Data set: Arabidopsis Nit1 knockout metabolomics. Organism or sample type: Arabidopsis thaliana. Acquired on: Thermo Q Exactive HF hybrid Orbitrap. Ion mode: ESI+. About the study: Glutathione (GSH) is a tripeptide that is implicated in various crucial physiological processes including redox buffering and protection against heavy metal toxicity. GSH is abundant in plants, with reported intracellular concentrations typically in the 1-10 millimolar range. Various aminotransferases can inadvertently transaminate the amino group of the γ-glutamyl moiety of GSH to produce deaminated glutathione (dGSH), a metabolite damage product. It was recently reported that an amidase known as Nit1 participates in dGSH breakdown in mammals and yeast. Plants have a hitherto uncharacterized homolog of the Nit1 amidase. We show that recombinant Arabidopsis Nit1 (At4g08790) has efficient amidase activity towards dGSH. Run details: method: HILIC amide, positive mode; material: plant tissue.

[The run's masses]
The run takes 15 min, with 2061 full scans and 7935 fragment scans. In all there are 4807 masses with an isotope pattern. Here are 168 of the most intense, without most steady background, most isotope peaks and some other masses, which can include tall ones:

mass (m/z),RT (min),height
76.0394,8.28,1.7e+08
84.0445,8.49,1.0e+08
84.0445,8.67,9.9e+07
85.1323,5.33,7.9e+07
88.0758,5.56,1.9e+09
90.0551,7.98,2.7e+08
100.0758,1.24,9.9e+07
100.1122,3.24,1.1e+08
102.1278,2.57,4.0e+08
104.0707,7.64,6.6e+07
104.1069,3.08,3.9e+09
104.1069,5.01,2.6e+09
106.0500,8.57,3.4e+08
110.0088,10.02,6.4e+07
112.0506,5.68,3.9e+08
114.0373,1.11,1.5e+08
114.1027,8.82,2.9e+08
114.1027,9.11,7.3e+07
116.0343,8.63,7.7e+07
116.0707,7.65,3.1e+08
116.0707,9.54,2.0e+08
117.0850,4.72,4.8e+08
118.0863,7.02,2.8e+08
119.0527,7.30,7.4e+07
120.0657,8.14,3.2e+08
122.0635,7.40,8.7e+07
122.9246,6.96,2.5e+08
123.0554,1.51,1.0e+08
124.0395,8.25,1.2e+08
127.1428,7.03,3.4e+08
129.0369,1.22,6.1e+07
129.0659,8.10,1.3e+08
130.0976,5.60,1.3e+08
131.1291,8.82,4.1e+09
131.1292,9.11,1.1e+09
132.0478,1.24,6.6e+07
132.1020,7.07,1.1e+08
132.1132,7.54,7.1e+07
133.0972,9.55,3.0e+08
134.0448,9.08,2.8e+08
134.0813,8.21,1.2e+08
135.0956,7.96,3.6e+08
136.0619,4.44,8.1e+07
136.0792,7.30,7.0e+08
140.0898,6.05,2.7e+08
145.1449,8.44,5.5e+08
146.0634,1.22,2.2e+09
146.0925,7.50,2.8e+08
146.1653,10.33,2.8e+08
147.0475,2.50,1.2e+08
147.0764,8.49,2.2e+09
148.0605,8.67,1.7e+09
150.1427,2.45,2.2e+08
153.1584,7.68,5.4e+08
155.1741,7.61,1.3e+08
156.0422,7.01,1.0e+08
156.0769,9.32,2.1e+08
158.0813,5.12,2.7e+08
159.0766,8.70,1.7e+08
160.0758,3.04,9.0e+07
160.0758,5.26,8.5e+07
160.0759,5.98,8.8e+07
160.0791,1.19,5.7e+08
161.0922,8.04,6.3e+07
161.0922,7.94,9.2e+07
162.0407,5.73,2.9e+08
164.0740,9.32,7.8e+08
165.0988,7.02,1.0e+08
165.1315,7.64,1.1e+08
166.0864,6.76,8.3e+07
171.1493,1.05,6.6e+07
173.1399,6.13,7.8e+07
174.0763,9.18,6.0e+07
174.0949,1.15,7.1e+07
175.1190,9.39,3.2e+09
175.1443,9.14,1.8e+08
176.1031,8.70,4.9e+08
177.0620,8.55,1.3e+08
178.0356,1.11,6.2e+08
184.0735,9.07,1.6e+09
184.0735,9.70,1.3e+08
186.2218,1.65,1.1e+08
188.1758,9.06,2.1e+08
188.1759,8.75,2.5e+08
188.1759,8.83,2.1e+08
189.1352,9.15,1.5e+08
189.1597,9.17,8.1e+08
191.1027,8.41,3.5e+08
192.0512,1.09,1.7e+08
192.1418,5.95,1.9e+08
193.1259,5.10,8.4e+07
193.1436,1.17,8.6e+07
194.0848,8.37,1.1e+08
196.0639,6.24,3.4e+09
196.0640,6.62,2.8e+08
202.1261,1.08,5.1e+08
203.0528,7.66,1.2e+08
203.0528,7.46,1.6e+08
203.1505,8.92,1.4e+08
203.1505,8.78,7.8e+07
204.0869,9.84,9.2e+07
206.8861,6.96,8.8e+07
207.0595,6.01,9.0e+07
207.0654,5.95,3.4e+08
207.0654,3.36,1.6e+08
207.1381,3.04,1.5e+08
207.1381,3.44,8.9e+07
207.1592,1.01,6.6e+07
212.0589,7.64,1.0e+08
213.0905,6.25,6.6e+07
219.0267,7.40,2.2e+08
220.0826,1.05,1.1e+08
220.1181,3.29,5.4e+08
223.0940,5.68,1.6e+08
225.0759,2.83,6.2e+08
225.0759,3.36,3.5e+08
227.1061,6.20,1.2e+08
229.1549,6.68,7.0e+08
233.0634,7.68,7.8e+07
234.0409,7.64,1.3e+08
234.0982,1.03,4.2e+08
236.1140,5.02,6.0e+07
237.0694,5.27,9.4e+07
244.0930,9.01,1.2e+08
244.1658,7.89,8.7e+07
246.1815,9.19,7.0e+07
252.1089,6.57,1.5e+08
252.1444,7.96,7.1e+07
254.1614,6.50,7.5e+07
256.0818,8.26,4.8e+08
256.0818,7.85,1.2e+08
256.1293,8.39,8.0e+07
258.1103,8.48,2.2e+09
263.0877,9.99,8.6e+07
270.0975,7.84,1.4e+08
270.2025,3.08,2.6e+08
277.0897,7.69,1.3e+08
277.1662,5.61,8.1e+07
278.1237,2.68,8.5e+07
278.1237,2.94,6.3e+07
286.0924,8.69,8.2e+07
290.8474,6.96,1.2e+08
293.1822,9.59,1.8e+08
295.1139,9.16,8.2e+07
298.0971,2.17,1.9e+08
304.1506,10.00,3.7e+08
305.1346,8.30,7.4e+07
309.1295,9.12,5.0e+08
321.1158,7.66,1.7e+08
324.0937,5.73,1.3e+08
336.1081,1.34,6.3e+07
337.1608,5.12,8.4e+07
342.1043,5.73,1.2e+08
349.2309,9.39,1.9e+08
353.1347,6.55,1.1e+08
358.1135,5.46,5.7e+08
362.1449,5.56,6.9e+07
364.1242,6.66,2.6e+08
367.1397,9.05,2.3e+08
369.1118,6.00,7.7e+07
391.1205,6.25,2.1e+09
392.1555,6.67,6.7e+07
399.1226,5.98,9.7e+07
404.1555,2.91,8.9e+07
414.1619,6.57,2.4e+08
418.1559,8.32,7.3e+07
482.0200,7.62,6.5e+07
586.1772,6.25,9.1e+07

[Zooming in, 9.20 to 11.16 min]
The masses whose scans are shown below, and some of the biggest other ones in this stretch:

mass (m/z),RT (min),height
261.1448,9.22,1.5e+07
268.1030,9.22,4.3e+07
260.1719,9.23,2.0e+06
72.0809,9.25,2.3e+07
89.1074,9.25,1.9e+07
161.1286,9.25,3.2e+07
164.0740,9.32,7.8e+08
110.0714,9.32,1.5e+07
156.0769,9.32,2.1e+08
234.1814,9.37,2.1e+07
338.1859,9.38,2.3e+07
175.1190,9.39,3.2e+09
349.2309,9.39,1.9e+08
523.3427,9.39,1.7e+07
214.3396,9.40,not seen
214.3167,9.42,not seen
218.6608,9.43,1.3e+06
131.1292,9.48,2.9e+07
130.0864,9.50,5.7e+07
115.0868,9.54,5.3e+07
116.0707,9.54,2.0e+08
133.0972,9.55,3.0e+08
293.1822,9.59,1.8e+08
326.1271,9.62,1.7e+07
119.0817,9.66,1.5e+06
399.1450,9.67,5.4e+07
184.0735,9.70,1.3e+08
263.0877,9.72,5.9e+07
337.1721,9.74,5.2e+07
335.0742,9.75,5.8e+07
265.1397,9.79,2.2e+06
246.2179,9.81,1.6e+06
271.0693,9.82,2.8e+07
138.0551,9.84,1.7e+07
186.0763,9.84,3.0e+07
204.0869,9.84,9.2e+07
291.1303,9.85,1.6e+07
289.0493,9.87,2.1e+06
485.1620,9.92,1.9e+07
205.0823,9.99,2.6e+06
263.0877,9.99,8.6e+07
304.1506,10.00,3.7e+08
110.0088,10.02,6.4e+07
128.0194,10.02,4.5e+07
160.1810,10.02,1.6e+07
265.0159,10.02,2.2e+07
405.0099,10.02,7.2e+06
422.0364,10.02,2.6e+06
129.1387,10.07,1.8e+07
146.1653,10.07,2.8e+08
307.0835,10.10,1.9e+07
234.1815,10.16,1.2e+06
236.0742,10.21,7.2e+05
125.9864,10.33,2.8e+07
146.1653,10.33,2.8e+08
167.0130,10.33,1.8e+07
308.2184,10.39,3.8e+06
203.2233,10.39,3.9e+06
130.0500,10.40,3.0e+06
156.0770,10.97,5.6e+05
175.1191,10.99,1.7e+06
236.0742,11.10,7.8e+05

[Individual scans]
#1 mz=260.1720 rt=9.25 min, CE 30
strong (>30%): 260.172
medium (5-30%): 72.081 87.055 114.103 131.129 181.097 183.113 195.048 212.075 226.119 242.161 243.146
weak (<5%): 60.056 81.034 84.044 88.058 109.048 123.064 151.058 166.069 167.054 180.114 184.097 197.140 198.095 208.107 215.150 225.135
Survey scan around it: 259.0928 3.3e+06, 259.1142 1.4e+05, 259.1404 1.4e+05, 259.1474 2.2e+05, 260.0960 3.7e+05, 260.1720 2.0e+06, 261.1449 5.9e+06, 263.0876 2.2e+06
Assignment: Likely formula C10H21N5O3 ([M+H]+, ion C10H22N5O3+). Likely class: Carboxylic acids and derivatives.
Annotated peaks:
  260.172 C10H22N5O3+ precursor
  243.146 C10H19N4O3+ (NH3 lost)
  242.161 C10H20N5O2+ (H2O lost)
  225.135 C10H17N4O2+ (H2O + NH3 lost)
  215.150 C9H19N4O2+ (CH3NO lost)
  197.140 C9H17N4O+ (CH5NO2 lost)
  183.113 C9H15N2O2+ (CH7N3O lost)
  181.097 C9H13N2O2+
  180.114 C9H14N3O+
  131.129 C5H15N4+
  114.103 C5H12N3+
  87.055 C3H7N2O+
  84.044 C4H6NO+
  81.034 C5H5O+
  72.081 C4H10N+
Chance of each structure for C10H21N5O3 [M+H]+:
  N=C(N)NCCCCNC(=O)CCC(N)C(=O)O (in silico) 0.22
  none of these 0.78

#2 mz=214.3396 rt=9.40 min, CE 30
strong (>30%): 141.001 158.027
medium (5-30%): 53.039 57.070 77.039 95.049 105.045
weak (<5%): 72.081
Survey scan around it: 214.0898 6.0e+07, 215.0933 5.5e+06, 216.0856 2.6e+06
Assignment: No annotation.

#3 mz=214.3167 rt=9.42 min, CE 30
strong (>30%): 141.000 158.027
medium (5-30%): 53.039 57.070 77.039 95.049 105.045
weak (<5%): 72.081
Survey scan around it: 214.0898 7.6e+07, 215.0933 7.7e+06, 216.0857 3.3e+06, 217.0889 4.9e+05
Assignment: Unassigned.

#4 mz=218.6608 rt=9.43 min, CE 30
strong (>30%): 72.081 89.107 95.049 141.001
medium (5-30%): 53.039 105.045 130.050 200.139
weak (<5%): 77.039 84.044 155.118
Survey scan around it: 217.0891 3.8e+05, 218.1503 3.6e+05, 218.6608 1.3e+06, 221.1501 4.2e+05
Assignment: Unassigned.

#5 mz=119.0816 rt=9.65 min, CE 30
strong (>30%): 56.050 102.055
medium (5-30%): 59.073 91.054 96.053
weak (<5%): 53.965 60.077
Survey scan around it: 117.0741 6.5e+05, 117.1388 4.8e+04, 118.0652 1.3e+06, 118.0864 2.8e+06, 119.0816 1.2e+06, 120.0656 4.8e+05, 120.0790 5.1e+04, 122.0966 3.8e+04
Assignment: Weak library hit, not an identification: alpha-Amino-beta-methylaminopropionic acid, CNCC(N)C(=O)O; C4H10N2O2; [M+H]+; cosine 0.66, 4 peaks. Ranked ion formulas (unconfirmed): C4H11N2O2+ 0.93. If right, neutral C4H10N2O2, [M+H]+. If C4H11N2O2+: fragments: 102.055 C4H8NO2+, 56.050 C3H6N+. Mass differences fit NH3 to 102.055.

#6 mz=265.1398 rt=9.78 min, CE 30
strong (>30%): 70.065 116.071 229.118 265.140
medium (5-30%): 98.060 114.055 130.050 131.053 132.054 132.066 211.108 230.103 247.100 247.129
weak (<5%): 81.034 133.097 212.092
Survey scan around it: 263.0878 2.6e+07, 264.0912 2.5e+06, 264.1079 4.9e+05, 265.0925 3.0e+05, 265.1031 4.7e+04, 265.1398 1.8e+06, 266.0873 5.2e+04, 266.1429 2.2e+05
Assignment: Likely formula C10H20N2O6 ([M+H]+, ion C10H21N2O6+).
Annotated peaks:
  265.140 C10H21N2O6+ precursor
  247.129 C10H19N2O5+ (H2O lost)
  230.103 C10H16NO5+ (H2O + NH3 lost)
  229.118 C10H17N2O4+ (2 H2O lost)
  212.092 C10H14NO4+ (2 H2O + NH3 lost)
  211.108 C10H15N2O3+ (3 H2O lost)
  132.066 C5H10NO3+
  130.050 C5H8NO3+
  116.071 C5H10NO2+
  114.055 C5H8NO2+
  98.060 C5H8NO+
  70.065 C4H8N+

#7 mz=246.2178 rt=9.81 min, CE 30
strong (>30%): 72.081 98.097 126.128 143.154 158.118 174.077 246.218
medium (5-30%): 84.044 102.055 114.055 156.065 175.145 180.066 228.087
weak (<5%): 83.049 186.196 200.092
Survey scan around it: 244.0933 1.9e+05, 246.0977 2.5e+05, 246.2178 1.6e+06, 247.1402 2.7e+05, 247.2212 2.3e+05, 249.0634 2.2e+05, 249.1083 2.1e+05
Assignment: Likely formula C12H27N3O2 ([M+H]+, ion C12H28N3O2+).
Annotated peaks:
  246.218 C12H28N3O2+ precursor
  175.145 C8H19N2O2+ (C4H9N lost)
  158.118 C8H16NO2+ (C4H12N2 lost)
  143.154 C8H19N2+
  126.128 C8H16N+
  114.055 C5H8NO2+
  102.055 C4H8NO2+
  98.097 C6H12N+
  84.044 C4H6NO+
  83.049 C5H7O+
  72.081 C4H10N+

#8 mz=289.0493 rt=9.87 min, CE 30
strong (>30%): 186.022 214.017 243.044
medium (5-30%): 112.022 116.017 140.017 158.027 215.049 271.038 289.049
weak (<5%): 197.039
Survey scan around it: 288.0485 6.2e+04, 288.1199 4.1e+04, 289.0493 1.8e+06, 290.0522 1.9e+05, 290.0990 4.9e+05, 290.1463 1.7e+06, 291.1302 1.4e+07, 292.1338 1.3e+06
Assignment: Likely formula C10H12N2O6S ([M+H]+, ion C10H13N2O6S+). Likely class: Carboxylic acids and derivatives.
Annotated peaks:
  289.049 C10H13N2O6S+ precursor
  271.038 C10H11N2O5S+ (H2O lost)
  243.044 C9H11N2O4S+ (CH2O2 lost)
  215.049 C8H11N2O3S+ (C2H2O3 lost)
  214.017 C8H8NO4S+ (C2H5NO2 lost)
  197.039 C8H9N2O2S+ (C2H4O4 lost)
  186.022 C7H8NO3S+
  158.027 C6H8NO2S+
  140.017 C6H6NOS+
  116.017 C4H6NOS+
  112.022 C5H6NS+

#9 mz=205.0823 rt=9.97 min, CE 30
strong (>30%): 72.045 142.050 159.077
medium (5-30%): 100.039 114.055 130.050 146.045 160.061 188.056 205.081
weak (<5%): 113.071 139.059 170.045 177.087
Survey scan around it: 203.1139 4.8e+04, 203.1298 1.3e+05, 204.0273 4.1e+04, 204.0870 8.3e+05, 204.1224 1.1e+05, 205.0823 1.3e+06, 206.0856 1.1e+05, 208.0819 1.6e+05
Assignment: Likely formula C7H12N2O5 ([M+H]+, ion C7H13N2O5+).
Annotated peaks:
  205.081 C7H13N2O5+ precursor
  188.056 C7H10NO5+ (NH3 lost)
  177.087 C6H13N2O4+ (CO lost)
  160.061 C6H10NO4+ (CH3NO lost)
  159.077 C6H11N2O3+ (CH2O2 lost)
  146.045 C5H8NO4+ (C2H5NO lost)
  142.050 C6H8NO3+ (CH5NO2 lost)
  130.050 C5H8NO3+ (C2H5NO2 lost)
  114.055 C5H8NO2+ (C2H5NO3 lost)
  100.039 C4H6NO2+
  72.045 C3H6NO+
Chance of each structure for C7H12N2O5 [M+H]+:
  O=CNCCN(CC(=O)O)CC(=O)O (in silico) 0.06
  5-amino-2-(carboxymethylamino)-5-oxopentanoic acid, NC(=O)CCC(NCC(=O)O)C(=O)O 0.05
  none of these 0.89

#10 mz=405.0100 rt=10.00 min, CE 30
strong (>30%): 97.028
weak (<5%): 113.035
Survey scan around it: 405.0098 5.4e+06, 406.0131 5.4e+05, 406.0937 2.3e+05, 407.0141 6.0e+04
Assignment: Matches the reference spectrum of Uridine 5'-diphosphate. Formula C9H14N2O12P2, ion [M+H]+, structure O=c1nc(O)ccn1C1OC(COP(=O)(O)OP(=O)(O)O)C(O)C1O. Isomers are not excluded.
Annotated peaks:
  113.035 C4H5N2O2+ from *n1ccc(O)nc1=O
  97.028 C5H5O2+

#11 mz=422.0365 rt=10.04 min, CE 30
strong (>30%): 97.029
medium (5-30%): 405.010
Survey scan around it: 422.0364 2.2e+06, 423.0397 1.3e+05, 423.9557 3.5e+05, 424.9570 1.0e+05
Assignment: Elutes with scan 10, and together they fit one molecule, C9H14N2O12P2, as [M+H]+ there and [M+NH4]+ here. That would make the ion C9H18N3O12P2+.
Annotated peaks:
  405.010 C9H15N2O12P2+ (NH3 lost)
  97.029 C5H5O2+

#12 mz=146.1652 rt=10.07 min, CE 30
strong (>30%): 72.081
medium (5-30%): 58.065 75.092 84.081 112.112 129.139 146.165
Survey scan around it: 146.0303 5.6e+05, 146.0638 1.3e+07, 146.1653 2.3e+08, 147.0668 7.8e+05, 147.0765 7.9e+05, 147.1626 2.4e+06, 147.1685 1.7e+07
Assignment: C7H19N3, seen as [M+H]+. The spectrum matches spermidine, NCCCCNCCCN (MSI level 2).
Annotated peaks:
  146.165 C7H20N3+ precursor
  129.139 C7H17N2+ (NH3 lost)
  75.092 C3H11N2+ (C4H9N lost)
  72.081 C4H10N+ from *CCCCN
  58.065 C3H8N+ (C4H12N2 lost)

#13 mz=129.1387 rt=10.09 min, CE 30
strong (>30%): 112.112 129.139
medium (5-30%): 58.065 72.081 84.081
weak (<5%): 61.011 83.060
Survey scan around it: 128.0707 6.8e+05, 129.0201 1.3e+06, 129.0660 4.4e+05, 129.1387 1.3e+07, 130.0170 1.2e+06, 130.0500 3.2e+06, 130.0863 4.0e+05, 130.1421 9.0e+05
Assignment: Elutes with scan 12, and together they fit one molecule, C7H19N3, as [M+H]+ there and [M+H-NH3]+ here. That would make the ion C7H17N2+.
Annotated peaks:
  129.139 C7H17N2+ precursor
  112.112 C7H14N+ (NH3 lost)
  84.081 C5H10N+ (C2H7N lost)
  72.081 C4H10N+ (C3H7N lost)
  58.065 C3H8N+ (C4H9N lost)
Chance of each structure for C7H16N2 [M+H]+:
  3-pyrrolidin-1-ylpropan-1-amine, NCCCN1CCCC1 0.23
  none of these 0.77

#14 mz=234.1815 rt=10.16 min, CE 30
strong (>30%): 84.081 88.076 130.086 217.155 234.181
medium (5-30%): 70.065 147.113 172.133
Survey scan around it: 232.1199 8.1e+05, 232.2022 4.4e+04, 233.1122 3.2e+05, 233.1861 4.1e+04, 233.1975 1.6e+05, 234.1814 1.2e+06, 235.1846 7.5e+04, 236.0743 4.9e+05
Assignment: Likely formula C10H23N3O3 ([M+H]+, ion C10H24N3O3+).
Annotated peaks:
  234.181 C10H24N3O3+ precursor
  217.155 C10H21N2O3+ (NH3 lost)
  172.133 C9H18NO2+ (CH6N2O lost)
  147.113 C6H15N2O2+ (C4H9NO lost)
  130.086 C6H12NO2+
  88.076 C4H10NO+
  84.081 C5H10N+
  70.065 C4H8N+

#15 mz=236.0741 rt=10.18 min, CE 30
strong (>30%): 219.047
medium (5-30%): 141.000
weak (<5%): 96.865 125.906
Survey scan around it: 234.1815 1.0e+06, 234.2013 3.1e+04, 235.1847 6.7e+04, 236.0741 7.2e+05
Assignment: Composition C12H14NO2S+; not identified further.
Annotated peaks:
  219.047 C12H11O2S+ (NH3 lost)
  141.000 C6H5O2S+ (C6H9N lost)

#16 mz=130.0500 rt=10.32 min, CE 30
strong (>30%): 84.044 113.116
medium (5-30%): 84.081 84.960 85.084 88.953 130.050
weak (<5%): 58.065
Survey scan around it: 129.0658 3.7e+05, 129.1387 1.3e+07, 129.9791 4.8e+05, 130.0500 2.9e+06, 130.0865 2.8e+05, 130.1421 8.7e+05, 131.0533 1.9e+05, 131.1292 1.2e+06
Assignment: Composition C5H8NO3+; not identified further. Possibly formed in the source.
Annotated peaks:
  130.050 C5H8NO3+ precursor
  84.044 C4H6NO+ (CH2O2 lost)

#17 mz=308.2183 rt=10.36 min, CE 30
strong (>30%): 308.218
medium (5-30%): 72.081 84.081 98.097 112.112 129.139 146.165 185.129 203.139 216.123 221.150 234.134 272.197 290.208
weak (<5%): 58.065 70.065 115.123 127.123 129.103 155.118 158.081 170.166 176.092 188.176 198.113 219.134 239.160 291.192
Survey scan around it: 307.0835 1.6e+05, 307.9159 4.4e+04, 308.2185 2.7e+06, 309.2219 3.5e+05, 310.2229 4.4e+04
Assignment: Likely formula C13H29N3O5 ([M+H]+, ion C13H30N3O5+).
Annotated peaks:
  308.218 C13H30N3O5+ precursor
  291.192 C13H27N2O5+ (NH3 lost)
  290.208 C13H28N3O4+ (H2O lost)
  272.197 C13H26N3O3+ (2 H2O lost)
  239.160 C9H23N2O5+ (C4H7N lost)
  234.134 C10H20NO5+ (C3H10N2 lost)
  221.150 C9H21N2O4+ (C4H9NO lost)
  219.134 C9H19N2O4+ (C4H11NO lost)
  216.123 C10H18NO4+
  203.139 C9H19N2O3+
  198.113 C10H16NO3+
  188.176 C9H22N3O+
  176.092 C7H14NO4+
  170.166 C9H20N3+
  158.081 C7H12NO3+
  155.118 C8H15N2O+
  146.165 C7H20N3+
  129.139 C7H17N2+
  129.103 C6H13N2O+
  127.123 C7H15N2+
  115.123 C6H15N2+
  112.112 C7H14N+
  98.097 C6H12N+
  84.081 C5H10N+
  72.081 C4H10N+
  70.065 C4H8N+
  58.065 C3H8N+

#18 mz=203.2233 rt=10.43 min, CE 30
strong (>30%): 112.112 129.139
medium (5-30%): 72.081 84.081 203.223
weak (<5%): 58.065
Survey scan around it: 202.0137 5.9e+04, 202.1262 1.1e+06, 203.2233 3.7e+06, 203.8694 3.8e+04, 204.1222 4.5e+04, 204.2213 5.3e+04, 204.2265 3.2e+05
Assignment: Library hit: Spermine; C10H26N4; [M+H]+; NCCCNCCCCNCCCN. No standard was run, so an isomer is possible.
Annotated peaks:
  203.223 C10H27N4+ precursor
  129.139 C7H17N2+ from *CCCCNCCCN
  84.081 C5H10N+
  72.081 C4H10N+
  58.065 C3H8N+

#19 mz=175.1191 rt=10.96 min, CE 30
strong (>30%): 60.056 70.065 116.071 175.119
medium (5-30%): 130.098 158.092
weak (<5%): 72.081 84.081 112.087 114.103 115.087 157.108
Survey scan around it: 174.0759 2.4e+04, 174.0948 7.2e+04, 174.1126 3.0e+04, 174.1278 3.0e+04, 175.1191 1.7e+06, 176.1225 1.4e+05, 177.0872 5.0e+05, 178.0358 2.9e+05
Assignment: Level 2: Arginine | C6H14N4O2 | [M+H]+ | NC(N)=NCCCC(N)C(=O)O.
Annotated peaks:
  175.119 C6H15N4O2+ precursor
  158.092 C6H12N3O2+ (NH3 lost)
  157.108 C6H13N4O+ (H2O lost)
  130.098 C5H12N3O+ (CH3NO lost)
  116.071 C5H10NO2+ from *CCCC(N)C(=O)O
  115.087 C5H11N2O+ (CH4N2O lost)
  114.103 C5H12N3+ (CH3NO2 lost)
  112.087 C5H10N3+ (CH5NO2 lost)
  72.081 C4H10N+
  70.065 C4H8N+

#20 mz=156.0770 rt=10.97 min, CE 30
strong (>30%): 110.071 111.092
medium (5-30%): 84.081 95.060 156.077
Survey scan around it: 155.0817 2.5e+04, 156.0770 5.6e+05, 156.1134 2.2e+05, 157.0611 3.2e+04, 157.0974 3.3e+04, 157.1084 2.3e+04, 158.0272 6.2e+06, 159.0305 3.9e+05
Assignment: Best structure, with high confidence: histidine, NC(Cc1c[nH]cn1)C(=O)O (C6H9N3O2, [M+H]+). Likely class: Carboxylic acids and derivatives.
Annotated peaks:
  156.077 C6H10N3O2+ precursor
  110.071 C5H8N3+ histidine immonium
  95.060 C5H7N2+ (CH3NO2 lost)
  84.081 C5H10N+ (CN2O2 lost)
Chance of each structure for C6H9N3O2 [M+H]+:
  histidine, NC(Cc1c[nH]cn1)C(=O)O 0.91
  none of these 0.09

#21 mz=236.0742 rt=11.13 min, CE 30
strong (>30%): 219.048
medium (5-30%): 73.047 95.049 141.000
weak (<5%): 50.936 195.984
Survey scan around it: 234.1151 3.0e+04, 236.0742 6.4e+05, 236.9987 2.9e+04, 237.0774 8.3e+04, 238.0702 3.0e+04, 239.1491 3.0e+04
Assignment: Best structure, with high confidence: Diphenylsulfone, O=S(=O)(c1ccccc1)c1ccccc1 (C12H10O2S, [M+NH4]+).
Annotated peaks:
  219.048 C12H11O2S+ (NH3 lost)
  141.000 C6H5O2S+ from *S(=O)(=O)c1ccccc1
  95.049 C6H7O+
Chance of each structure for C12H10O2S [M+NH4]+:
  Diphenylsulfone, O=S(=O)(c1ccccc1)c1ccccc1 0.95
  none of these 0.05

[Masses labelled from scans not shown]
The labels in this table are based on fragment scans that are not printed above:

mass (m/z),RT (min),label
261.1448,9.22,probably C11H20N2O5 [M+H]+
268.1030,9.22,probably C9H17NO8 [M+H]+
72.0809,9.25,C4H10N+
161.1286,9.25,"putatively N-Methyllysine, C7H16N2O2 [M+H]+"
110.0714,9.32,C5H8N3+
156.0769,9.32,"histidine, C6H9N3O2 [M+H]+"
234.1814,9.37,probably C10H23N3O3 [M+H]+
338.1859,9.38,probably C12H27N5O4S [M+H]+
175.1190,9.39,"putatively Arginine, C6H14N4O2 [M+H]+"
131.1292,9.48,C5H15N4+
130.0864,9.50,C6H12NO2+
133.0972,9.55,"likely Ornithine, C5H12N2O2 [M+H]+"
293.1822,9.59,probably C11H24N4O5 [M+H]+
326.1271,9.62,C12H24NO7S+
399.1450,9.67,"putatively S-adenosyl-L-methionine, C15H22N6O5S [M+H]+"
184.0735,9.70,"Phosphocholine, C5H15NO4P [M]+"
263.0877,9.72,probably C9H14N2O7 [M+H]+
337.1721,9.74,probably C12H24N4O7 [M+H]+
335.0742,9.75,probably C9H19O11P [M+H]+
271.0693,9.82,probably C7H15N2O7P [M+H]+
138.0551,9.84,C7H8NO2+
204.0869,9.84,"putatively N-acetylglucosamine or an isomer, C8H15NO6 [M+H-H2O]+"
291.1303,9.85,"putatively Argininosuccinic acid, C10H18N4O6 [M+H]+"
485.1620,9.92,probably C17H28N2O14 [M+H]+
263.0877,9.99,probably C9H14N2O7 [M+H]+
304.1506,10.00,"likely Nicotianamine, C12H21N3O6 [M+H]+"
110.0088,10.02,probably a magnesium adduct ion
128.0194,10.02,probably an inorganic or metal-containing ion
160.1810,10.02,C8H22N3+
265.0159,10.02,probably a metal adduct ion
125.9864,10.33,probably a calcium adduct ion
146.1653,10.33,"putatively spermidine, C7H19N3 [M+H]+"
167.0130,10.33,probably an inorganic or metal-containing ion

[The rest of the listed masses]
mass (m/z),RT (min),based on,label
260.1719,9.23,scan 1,probably C10H21N5O3 [M+H]+
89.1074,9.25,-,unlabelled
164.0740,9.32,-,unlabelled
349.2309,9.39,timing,probably [2M+H]+ of the molecule that gives 175.1190 (putatively Arginine)
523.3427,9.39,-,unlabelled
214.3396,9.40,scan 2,unlabelled
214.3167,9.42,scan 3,unlabelled
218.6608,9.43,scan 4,unlabelled
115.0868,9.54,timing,probably [M+H-H2O]+ of the molecule that gives 133.0972 (likely Ornithine)
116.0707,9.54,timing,probably [M+H-NH3]+ of the molecule that gives 133.0972 (likely Ornithine)
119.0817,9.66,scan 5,unlabelled
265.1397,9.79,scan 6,probably C10H20N2O6 [M+H]+
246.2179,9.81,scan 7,probably C12H27N3O2 [M+H]+
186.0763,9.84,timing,probably [M+H-2H2O]+ of the molecule that gives 204.0869 (putatively N-acetylglucosamine or an isomer)
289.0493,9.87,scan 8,probably C10H12N2O6S [M+H]+
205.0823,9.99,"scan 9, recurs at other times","probably C7H12N2O5 [M+H]+ (perhaps background, or a peak's tail)"
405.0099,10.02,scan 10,"putatively Uridine 5'-diphosphate, C9H14N2O12P2 [M+H]+"
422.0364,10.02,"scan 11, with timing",probably [M+NH4]+ of the molecule that gives 405.0099 (putatively Uridine 5'-diphosphate)
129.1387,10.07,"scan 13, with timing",probably [M+H-NH3]+ of the molecule that gives 146.1653 (putatively spermidine)
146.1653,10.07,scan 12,"putatively spermidine, C7H19N3 [M+H]+"
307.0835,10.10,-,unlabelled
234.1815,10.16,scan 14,probably C10H23N3O3 [M+H]+
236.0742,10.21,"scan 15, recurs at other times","C12H14NO2S+ (perhaps background, or a peak's tail)"
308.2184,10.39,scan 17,probably C13H29N3O5 [M+H]+
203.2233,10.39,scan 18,"putatively Spermine, C10H26N4 [M+H]+"
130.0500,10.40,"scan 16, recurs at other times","C5H8NO3+ (perhaps background, or a peak's tail)"
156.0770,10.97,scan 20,"histidine, C6H9N3O2 [M+H]+"
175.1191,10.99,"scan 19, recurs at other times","putatively Arginine, C6H14N4O2 [M+H]+ (perhaps background, or a peak's tail)"
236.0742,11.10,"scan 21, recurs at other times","Diphenylsulfone, C12H10O2S [M+NH4]+, usually a lab contaminant (perhaps background, or a peak's tail)"

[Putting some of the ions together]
- At 9.39 min, 2 masses probably come from one molecule, putatively Arginine (C6H14N4O2): 175.1190 [M+H]+ and 349.2309 [2M+H]+.
- At 9.55 min, 3 masses probably come from one molecule, likely Ornithine (C5H12N2O2): 133.0972 [M+H]+, 115.0868 [M+H-H2O]+ and 116.0707 [M+H-NH3]+.
- At 9.84 min, 2 masses probably come from one molecule, putatively N-acetylglucosamine or an isomer (C8H15NO6): 204.0869 [M+H-H2O]+ and 186.0763 [M+H-2H2O]+.
- At 10.02 min, 2 masses probably come from one molecule, putatively Uridine 5'-diphosphate (C9H14N2O12P2): 405.0099 [M+H]+ and 422.0364 [M+NH4]+.
- At 10.07 min, 2 masses probably come from one molecule, putatively spermidine (C7H19N3): 146.1653 [M+H]+ and 129.1387 [M+H-NH3]+.